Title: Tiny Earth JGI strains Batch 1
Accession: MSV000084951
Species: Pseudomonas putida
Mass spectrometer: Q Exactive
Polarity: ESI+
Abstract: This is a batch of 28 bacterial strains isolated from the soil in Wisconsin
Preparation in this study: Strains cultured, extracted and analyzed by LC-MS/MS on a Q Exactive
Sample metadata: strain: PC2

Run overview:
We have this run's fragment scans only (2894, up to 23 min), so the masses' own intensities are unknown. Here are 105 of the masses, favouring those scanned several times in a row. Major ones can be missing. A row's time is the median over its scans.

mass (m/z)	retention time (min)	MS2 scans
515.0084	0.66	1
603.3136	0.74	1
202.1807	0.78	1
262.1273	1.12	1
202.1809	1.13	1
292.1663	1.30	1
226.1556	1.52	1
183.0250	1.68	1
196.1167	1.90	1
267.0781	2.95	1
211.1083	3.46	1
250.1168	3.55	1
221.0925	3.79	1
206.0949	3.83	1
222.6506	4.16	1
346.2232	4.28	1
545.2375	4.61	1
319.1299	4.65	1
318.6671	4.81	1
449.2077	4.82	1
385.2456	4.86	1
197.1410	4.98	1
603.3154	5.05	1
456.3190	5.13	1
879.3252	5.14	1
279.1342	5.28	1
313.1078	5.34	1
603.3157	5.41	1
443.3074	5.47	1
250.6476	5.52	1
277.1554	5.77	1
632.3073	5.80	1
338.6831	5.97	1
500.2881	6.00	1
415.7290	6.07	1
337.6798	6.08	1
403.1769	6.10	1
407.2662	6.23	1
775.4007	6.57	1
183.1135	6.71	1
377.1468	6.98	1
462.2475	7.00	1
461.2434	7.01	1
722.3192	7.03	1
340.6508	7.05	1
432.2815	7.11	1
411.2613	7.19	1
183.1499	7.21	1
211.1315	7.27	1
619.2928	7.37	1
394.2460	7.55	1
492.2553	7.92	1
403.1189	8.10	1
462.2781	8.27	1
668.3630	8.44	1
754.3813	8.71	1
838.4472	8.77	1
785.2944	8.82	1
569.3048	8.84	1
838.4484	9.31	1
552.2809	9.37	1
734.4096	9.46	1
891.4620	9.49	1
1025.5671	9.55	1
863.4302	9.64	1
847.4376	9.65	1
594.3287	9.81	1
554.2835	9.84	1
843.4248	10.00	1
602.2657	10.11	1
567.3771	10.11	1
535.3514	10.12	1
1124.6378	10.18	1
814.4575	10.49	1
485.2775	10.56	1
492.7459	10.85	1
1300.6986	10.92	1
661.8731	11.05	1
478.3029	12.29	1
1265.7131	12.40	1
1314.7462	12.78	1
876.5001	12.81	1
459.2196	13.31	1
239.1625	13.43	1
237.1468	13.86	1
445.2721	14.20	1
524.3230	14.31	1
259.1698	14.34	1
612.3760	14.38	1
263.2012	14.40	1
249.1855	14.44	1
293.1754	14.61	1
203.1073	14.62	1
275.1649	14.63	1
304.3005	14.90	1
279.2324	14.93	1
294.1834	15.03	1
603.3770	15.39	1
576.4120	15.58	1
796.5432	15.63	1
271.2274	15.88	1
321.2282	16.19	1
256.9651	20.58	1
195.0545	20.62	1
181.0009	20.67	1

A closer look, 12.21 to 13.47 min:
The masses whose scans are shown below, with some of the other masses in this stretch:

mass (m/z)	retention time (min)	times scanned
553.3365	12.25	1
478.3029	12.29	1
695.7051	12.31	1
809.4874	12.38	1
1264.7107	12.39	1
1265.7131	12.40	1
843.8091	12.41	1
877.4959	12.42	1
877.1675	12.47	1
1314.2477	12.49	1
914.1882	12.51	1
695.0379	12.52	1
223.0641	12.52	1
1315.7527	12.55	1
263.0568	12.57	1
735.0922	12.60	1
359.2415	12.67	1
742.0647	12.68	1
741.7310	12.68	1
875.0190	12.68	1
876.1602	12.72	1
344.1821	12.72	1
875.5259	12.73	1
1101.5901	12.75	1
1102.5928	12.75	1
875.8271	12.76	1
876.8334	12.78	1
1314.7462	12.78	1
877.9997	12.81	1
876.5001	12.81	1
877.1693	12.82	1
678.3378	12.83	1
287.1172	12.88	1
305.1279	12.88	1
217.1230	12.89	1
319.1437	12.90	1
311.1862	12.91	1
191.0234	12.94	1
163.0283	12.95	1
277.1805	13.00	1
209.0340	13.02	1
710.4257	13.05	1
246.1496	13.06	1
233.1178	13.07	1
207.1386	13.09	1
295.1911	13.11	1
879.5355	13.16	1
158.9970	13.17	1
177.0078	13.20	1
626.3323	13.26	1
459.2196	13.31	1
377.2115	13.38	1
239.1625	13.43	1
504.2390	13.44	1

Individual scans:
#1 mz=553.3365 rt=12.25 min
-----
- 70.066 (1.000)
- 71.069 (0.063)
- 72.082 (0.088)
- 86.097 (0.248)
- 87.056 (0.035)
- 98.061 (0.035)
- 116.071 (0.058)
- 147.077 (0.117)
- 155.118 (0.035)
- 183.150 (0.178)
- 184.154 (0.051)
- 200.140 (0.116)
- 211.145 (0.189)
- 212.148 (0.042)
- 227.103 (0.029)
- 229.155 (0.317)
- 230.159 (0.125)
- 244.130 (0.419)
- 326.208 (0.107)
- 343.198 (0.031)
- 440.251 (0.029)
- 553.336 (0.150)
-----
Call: [M+H]+ of C26H44N6O7; a weak lead is CCC(C)C(NC(=O)C(N)CC(N)=O)C(=O)N1CCCC1C(=O)N1CCCC1C(=O)NC(CC(C)C)C(=O)O or something close to it. Confidence 0.52.
Ranked candidates for C26H44N6O7 [M+H]+:
- CCC(C)C(NC(=O)C(N)CC(N)=O)C(=O)N1CCCC1C(=O)N1CCCC1C(=O)NC(CC(C)C)C(=O)O, p=0.13
- other, p=0.87
Annotated peaks:
- 553.336 = C26H45N6O7+ (precursor)
- 326.208 = C16H28N3O4+
- 244.130 = C10H18N3O4+
- 229.155 = C11H21N2O3+
- 211.145 = C11H19N2O2+
- 200.140 = C9H18N3O2+
- 183.150 = C10H19N2O+
- 147.077 = C5H11N2O3+
- 116.071 = C5H10NO2+
- 86.097 = C5H12N+
- 72.082 = C4H10N+
- 70.066 = C4H8N+

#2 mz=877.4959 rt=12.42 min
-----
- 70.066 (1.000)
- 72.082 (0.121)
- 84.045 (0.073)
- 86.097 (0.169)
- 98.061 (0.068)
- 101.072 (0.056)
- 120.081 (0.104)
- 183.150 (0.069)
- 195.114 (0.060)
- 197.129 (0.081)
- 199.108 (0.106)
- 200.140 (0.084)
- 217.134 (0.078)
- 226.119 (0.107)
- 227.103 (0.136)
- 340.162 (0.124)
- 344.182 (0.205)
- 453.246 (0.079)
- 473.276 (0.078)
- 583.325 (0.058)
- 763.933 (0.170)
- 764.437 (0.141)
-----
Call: Fragments with one fitting formula: 120.081 C8H10N+, 101.072 C4H9N2O+, 98.061 C5H8NO+, 86.097 C5H12N+, 84.045 C4H6NO+. Commonly read as 86.097 (leucine or isoleucine immonium), though other structures fit.

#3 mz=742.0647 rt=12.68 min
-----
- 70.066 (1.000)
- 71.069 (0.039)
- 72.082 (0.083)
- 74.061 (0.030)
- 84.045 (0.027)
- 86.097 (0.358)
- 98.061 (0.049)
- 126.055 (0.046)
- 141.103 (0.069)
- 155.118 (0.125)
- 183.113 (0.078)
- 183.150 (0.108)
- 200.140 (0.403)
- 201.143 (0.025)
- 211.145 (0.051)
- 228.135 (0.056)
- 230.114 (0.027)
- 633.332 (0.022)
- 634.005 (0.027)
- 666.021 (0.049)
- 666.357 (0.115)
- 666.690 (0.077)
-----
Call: Fragments with one fitting formula: 155.118 C8H15N2O+, 141.103 C7H13N2O+, 86.097 C5H12N+. Commonly read as 86.097 (leucine or isoleucine immonium), though other structures fit.

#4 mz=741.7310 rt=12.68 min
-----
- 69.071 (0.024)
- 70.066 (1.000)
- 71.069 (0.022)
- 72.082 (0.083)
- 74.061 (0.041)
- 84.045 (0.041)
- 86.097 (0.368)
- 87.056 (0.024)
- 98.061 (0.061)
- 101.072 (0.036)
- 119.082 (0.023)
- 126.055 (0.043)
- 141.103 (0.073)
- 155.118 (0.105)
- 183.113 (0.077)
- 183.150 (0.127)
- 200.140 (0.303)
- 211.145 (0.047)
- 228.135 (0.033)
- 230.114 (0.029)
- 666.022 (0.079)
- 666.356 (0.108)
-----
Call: Fragments with one fitting formula: 155.118 C8H15N2O+, 141.103 C7H13N2O+, 98.061 C5H8NO+, 86.097 C5H12N+. Commonly read as 86.097 (leucine or isoleucine immonium), though other structures fit.

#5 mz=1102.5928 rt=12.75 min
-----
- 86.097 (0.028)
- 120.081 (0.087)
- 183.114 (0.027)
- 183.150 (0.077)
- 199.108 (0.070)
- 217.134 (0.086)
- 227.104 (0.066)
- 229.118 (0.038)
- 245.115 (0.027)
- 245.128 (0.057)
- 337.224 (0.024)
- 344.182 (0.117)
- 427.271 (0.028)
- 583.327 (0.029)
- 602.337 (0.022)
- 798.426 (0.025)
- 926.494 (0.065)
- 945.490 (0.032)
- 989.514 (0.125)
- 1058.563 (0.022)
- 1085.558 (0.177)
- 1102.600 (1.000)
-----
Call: Fragments with one fitting formula: 120.081 C8H10N+, 86.097 C5H12N+. Commonly read as 120.081 (phenylalanine immonium), 86.097 (leucine or isoleucine immonium), though other structures fit.

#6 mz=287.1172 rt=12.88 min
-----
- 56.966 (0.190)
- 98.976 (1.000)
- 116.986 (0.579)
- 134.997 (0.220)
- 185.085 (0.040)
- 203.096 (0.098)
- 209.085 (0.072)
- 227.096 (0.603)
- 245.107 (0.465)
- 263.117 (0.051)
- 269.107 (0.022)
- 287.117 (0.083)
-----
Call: Reads as calcium adduct ion (CaC12H23O5+). Confidence 0.89.

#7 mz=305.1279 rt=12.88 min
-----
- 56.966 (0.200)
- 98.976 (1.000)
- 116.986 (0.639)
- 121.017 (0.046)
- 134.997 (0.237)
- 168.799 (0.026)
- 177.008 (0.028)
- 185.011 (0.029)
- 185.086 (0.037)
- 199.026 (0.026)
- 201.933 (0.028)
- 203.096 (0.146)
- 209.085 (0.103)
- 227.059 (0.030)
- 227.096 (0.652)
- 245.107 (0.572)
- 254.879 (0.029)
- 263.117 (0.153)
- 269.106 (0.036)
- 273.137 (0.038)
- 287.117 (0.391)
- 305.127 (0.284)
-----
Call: Reads as calcium adduct ion (CaC12H25O6+). Confidence 0.80.

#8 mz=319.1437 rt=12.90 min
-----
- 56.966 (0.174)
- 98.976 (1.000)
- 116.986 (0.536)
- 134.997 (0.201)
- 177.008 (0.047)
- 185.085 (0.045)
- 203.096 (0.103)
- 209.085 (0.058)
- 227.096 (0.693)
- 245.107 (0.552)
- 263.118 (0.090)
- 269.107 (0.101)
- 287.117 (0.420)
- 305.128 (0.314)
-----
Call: Reads as calcium adduct ion (CaC13H27O6+). Confidence 0.85.

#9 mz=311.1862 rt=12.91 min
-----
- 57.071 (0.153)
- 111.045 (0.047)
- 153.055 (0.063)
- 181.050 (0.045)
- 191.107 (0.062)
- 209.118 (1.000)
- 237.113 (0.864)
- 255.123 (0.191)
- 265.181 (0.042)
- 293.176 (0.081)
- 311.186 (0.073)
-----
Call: Likely formula C17H26O5 ([M+H]+, ion C17H27O5+). Confidence 0.88.
Annotated peaks:
- 311.186 = C17H27O5+ (precursor)
- 293.176 = C17H25O4+ (H2O lost)
- 265.181 = C16H25O3+ (CH2O2 lost)
- 255.123 = C13H19O5+ (C4H8 lost)
- 237.113 = C13H17O4+ (C4H10O lost)
- 209.118 = C12H17O3+
- 191.107 = C12H15O2+
- 181.050 = C9H9O4+
- 153.055 = C8H9O3+
- 111.045 = C6H7O2+
- 57.071 = C4H9+

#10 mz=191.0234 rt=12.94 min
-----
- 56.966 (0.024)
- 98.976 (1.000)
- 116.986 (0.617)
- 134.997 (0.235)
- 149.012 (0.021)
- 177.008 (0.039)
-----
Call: Reads as calcium adduct ion (CaC5H11O5+). Confidence 0.88.

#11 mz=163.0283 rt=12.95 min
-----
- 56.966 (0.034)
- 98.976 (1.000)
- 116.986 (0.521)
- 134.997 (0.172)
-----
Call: Reads as inorganic or metal-containing ion. Confidence 0.80.

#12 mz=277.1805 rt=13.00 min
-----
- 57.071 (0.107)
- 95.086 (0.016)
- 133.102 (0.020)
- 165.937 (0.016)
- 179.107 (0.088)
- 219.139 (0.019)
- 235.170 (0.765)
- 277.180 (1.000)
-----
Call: [M+H]+ of C17H24O3; a weak lead is (2,6-ditert-butyl-4-formylphenyl) acetate, CC(=O)Oc1c(C(C)(C)C)cc(C=O)cc1C(C)(C)C or something close to it. Confidence 0.51.
Ranked candidates for C17H24O3 [M+H]+:
- (2,6-ditert-butyl-4-formylphenyl) acetate, CC(=O)Oc1c(C(C)(C)C)cc(C=O)cc1C(C)(C)C, p=0.21
- (2,4-ditert-butyl-6-formylphenyl) acetate, CC(=O)Oc1c(C=O)cc(C(C)(C)C)cc1C(C)(C)C, p=0.05
- (3,6-ditert-butyl-2-formylphenyl) acetate, CC(=O)Oc1c(C(C)(C)C)ccc(C(C)(C)C)c1C=O, p=0.03
- CC(=O)OC=C1C=C(C(C)(C)C)C(=O)C(C(C)(C)C)=C1, p=0.03
- other, p=0.68
Annotated peaks:
- 277.180 = C17H25O3+ (precursor)
- 235.170 = C15H23O2+ (C2H2O lost)
- 179.107 = C11H15O2+ (C6H10O lost)
- 57.071 = C4H9+

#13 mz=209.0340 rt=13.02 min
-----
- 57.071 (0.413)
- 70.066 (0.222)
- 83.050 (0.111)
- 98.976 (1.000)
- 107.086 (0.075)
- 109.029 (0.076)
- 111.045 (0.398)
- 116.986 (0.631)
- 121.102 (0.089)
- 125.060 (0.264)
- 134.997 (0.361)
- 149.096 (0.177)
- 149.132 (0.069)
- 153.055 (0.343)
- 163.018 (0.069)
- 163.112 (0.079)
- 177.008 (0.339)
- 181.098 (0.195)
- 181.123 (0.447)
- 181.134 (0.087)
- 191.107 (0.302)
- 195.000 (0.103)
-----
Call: Reads as calcium adduct ion (CaC6H12NO3Na+). A better scan would help confirm this. Confidence 0.69.

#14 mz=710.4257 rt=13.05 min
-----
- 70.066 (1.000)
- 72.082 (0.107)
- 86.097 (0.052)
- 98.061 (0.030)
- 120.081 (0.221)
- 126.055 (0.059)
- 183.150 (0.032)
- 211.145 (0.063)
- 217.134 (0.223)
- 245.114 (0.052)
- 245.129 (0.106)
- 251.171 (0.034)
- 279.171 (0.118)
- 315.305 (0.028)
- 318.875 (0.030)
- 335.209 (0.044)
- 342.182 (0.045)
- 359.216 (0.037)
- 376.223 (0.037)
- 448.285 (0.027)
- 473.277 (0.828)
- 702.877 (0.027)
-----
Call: Best ion formula, uncertain: C37H56N7O7+. Confidence 0.51.
Annotated peaks:
- 473.277 = C25H37N4O5+
- 342.182 = C19H24N3O3+
- 279.171 = C15H23N2O3+
- 245.129 = C14H17N2O2+
- 245.114 = C10H17N2O5+
- 217.134 = C13H17N2O+
- 211.145 = C11H19N2O2+
- 126.055 = C6H8NO2+
- 120.081 = C8H10N+
- 86.097 = C5H12N+
- 72.082 = C4H10N+
- 70.066 = C4H8N+

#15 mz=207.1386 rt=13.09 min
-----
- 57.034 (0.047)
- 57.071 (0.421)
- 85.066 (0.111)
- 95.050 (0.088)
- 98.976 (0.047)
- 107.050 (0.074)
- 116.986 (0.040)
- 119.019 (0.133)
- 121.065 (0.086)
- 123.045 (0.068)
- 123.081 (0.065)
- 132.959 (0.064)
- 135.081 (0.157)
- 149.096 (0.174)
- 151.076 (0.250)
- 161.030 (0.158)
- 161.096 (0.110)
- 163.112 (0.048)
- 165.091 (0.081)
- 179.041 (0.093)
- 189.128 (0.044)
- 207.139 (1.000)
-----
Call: Likely formula C13H18O2 ([M+H]+, ion C13H19O2+). Confidence 0.89.
Annotated peaks:
- 207.139 = C13H19O2+ (precursor)
- 189.128 = C13H17O+ (H2O lost)
- 165.091 = C10H13O2+ (C3H6 lost)
- 163.112 = C11H15O+ (C2H4O lost)
- 161.096 = C11H13O+ (C2H6O lost)
- 151.076 = C9H11O2+ (C4H8 lost)
- 149.096 = C10H13O+ (C3H6O lost)
- 135.081 = C9H11O+ (C4H8O lost)
- 123.081 = C8H11O+ (C5H8O lost)
- 123.045 = C7H7O2+ (C6H12 lost)
- 121.065 = C8H9O+ (C5H10O lost)
- 107.050 = C7H7O+
- 95.050 = C6H7O+
- 85.066 = C5H9O+
- 57.071 = C4H9+
- 57.034 = C3H5O+

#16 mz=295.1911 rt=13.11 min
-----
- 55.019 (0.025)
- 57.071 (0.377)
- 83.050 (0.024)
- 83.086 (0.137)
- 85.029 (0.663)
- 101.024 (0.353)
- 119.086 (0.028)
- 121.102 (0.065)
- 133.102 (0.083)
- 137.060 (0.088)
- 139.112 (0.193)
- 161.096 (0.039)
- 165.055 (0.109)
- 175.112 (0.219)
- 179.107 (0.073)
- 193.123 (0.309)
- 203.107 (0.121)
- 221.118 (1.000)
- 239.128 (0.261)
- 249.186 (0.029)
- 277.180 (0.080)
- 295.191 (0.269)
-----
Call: Likely formula C17H26O4 ([M+H]+, ion C17H27O4+). Confidence 0.88.
Annotated peaks:
- 295.191 = C17H27O4+ (precursor)
- 277.180 = C17H25O3+ (H2O lost)
- 239.128 = C13H19O4+ (C4H8 lost)
- 221.118 = C13H17O3+ (C4H10O lost)
- 193.123 = C12H17O2+
- 179.107 = C11H15O2+
- 175.112 = C12H15O+
- 165.055 = C9H9O3+
- 139.112 = C9H15O+
- 137.060 = C8H9O2+
- 133.102 = C10H13+
- 121.102 = C9H13+
- 101.024 = C4H5O3+
- 85.029 = C4H5O2+
- 83.086 = C6H11+
- 57.071 = C4H9+

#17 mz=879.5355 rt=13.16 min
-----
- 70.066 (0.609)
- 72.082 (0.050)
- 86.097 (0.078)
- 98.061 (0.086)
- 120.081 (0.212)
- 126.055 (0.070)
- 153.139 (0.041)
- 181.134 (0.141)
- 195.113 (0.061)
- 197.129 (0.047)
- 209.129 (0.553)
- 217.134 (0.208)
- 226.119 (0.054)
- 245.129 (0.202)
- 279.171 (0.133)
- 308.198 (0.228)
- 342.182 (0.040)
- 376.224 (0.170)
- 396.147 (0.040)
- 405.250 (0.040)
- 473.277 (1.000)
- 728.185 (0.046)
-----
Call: Best ion formula, uncertain: C46H71N8O9+. Confidence 0.70.
Annotated peaks:
- 376.224 = C20H30N3O4+
- 308.198 = C16H26N3O3+
- 279.171 = C15H23N2O3+
- 245.129 = C14H17N2O2+
- 226.119 = C10H16N3O3+
- 217.134 = C13H17N2O+
- 209.129 = C11H17N2O2+
- 197.129 = C10H17N2O2+
- 195.113 = C10H15N2O2+
- 181.134 = C10H17N2O+
- 153.139 = C9H17N2+
- 126.055 = C6H8NO2+
- 120.081 = C8H10N+
- 98.061 = C5H8NO+
- 86.097 = C5H12N+
- 72.082 = C4H10N+
- 70.066 = C4H8N+

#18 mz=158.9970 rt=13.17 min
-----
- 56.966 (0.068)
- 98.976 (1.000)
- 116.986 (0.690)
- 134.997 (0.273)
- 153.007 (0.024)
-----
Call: Reads as inorganic or metal-containing ion. Confidence 0.80.

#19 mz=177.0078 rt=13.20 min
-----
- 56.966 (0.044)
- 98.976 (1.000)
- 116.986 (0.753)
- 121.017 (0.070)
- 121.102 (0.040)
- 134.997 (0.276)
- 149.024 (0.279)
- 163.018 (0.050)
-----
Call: Reads as calcium adduct ion (CaC4H9O5+). Confidence 0.91.

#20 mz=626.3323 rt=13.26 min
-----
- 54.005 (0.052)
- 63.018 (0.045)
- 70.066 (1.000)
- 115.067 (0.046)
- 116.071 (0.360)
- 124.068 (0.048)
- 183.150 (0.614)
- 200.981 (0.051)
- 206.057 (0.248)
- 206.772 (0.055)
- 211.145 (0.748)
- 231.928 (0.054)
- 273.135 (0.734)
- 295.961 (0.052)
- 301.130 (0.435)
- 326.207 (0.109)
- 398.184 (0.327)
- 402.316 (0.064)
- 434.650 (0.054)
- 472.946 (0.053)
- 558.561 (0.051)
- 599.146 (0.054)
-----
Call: Likely formula C31H43N7O7 ([M+H]+, ion C31H44N7O7+). Confidence 0.82.
Annotated peaks:
- 398.184 = C20H24N5O4+
- 326.207 = C14H26N6O3+•
- 211.145 = C11H19N2O2+
- 206.057 = C9H8N3O3+
- 183.150 = C10H19N2O+
- 116.071 = C5H10NO2+
- 70.066 = C4H8N+

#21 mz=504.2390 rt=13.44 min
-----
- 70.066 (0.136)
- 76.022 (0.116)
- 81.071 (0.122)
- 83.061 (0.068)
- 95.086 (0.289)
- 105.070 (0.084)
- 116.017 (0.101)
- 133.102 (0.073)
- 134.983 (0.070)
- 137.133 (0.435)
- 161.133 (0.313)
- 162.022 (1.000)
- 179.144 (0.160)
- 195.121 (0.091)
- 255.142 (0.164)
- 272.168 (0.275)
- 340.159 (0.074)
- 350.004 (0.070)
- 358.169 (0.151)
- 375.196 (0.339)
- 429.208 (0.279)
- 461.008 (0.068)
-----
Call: Mass differences fit C2H5NO2 to 429.208, C5H7NO3 to 375.196. Fragments with one fitting formula: 161.133 C12H17+, 137.133 C10H17+, 133.102 C10H13+, 105.070 C8H9+, 95.086 C7H11+, 83.061 C4H7N2+, 81.071 C6H9+. Tentative formulas, best first: C22H38N3O8S+ 0.36.

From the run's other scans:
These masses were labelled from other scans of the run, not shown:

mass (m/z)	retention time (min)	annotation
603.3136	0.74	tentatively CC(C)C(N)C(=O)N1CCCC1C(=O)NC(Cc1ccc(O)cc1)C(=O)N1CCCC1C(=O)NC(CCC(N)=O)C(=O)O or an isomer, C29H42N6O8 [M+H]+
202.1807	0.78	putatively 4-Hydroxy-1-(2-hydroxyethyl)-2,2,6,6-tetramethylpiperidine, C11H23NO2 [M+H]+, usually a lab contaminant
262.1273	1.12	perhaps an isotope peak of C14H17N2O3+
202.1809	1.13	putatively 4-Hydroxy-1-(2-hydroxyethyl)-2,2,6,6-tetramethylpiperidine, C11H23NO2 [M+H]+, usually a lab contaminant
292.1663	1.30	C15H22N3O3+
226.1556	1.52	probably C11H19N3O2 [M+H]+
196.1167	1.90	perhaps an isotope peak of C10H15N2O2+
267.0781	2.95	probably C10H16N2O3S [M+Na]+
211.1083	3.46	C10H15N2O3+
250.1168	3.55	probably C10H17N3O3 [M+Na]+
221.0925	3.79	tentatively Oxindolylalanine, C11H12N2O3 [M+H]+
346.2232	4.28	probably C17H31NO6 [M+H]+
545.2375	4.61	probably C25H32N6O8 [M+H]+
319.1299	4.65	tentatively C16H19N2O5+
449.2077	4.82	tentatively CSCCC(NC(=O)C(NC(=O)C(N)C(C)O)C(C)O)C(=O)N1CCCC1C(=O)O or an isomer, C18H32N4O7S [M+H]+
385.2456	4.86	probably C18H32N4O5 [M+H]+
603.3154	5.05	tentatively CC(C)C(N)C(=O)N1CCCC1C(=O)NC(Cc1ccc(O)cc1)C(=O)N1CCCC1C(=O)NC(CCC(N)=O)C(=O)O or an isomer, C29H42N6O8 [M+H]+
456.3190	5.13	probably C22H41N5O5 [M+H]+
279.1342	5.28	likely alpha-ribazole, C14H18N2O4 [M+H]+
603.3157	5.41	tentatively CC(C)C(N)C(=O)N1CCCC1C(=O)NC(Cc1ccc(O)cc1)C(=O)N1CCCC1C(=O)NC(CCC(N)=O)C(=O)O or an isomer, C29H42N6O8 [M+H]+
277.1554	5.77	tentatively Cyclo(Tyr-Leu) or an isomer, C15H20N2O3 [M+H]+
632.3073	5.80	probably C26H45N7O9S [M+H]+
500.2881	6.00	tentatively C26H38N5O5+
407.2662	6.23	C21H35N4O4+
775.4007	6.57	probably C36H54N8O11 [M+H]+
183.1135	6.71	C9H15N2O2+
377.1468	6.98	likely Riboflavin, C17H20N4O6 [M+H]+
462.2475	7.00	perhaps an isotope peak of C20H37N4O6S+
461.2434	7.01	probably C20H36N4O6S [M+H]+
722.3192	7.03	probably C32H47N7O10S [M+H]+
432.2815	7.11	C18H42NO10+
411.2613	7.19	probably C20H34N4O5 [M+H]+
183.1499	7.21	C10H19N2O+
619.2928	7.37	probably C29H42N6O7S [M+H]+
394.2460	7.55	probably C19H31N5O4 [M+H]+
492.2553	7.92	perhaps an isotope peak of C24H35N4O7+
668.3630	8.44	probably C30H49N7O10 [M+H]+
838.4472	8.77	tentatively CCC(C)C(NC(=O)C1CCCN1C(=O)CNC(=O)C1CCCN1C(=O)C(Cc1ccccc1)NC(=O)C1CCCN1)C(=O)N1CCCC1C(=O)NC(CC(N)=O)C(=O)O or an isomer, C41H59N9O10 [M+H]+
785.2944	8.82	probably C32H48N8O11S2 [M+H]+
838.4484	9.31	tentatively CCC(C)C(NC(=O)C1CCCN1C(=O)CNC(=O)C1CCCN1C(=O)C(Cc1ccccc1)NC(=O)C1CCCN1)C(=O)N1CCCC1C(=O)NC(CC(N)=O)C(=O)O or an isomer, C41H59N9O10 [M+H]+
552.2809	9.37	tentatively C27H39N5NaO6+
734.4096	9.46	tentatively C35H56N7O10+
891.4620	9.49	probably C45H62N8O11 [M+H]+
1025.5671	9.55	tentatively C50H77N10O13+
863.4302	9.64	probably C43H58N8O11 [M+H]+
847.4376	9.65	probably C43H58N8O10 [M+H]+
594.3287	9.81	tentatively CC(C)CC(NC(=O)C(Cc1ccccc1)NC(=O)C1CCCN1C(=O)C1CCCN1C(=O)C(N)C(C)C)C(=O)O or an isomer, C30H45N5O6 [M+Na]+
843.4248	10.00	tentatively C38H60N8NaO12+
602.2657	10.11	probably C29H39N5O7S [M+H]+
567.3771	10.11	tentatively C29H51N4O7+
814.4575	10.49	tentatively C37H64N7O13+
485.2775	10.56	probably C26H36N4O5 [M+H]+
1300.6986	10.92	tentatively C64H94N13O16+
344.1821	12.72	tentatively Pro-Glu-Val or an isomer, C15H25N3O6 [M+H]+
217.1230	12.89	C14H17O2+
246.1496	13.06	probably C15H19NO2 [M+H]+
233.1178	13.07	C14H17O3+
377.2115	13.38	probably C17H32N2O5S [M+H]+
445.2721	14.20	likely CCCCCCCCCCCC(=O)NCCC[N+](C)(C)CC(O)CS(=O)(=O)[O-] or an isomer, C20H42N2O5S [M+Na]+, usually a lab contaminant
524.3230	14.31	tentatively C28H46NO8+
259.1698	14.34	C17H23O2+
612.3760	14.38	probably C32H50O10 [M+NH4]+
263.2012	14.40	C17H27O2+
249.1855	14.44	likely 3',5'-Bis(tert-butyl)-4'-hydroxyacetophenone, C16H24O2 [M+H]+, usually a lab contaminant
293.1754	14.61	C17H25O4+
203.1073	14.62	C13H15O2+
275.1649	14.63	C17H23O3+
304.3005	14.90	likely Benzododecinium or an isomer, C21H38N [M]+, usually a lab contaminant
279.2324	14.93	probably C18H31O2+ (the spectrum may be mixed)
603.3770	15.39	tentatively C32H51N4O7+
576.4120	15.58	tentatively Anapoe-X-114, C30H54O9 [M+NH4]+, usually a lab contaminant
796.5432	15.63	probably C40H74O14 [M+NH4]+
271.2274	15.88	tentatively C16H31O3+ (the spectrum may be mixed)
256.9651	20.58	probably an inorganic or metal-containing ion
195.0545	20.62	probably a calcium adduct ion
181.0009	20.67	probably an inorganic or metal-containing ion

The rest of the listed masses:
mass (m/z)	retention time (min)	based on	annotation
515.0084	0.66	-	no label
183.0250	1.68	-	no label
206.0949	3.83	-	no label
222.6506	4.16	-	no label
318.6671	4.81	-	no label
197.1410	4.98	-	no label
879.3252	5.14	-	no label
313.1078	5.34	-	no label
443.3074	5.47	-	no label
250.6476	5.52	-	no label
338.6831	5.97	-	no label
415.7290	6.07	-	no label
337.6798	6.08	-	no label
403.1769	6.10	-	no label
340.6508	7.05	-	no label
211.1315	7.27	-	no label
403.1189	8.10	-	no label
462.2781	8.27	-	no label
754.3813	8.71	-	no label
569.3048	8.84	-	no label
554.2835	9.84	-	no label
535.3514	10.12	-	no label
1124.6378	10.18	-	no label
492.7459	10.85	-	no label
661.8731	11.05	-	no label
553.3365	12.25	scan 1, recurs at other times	tentatively CCC(C)C(NC(=O)C(N)CC(N)=O)C(=O)N1CCCC1C(=O)N1CCCC1C(=O)NC(CC(C)C)C(=O)O or an isomer, C26H44N6O7 [M+H]+ (perhaps background, or a peak's tail)
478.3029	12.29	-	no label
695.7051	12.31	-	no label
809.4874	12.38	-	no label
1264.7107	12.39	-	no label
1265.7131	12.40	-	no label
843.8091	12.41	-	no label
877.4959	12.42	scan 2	no label
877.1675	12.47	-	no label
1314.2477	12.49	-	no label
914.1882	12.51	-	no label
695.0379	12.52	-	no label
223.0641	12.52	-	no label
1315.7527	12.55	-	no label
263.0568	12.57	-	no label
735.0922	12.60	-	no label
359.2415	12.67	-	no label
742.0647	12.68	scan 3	no label
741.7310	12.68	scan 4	no label
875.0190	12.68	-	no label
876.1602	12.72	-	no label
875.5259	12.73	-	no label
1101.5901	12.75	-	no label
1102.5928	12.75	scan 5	no label
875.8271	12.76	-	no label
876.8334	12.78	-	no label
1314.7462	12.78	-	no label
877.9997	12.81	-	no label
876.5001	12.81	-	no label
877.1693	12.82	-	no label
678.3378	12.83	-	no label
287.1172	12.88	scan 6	probably a calcium adduct ion
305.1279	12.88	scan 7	probably a calcium adduct ion
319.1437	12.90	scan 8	probably a calcium adduct ion
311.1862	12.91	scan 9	probably C17H26O5 [M+H]+
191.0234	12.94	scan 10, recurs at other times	probably a calcium adduct ion (perhaps background, or a peak's tail)
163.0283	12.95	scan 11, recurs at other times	probably an inorganic or metal-containing ion (perhaps background, or a peak's tail)
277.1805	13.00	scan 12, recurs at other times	tentatively (2,6-ditert-butyl-4-formylphenyl) acetate or an isomer, C17H24O3 [M+H]+, usually a lab contaminant (perhaps background, or a peak's tail)
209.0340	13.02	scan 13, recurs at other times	probably a calcium adduct ion (perhaps background, or a peak's tail)
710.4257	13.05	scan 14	tentatively C37H56N7O7+
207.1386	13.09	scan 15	probably C13H18O2 [M+H]+
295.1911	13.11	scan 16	probably C17H26O4 [M+H]+
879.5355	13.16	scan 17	tentatively C46H71N8O9+
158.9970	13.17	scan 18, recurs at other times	probably an inorganic or metal-containing ion (perhaps background, or a peak's tail)
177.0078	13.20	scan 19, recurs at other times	probably a calcium adduct ion (perhaps background, or a peak's tail)
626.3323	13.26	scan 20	probably C31H43N7O7 [M+H]+
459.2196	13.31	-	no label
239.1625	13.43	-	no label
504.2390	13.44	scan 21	no label
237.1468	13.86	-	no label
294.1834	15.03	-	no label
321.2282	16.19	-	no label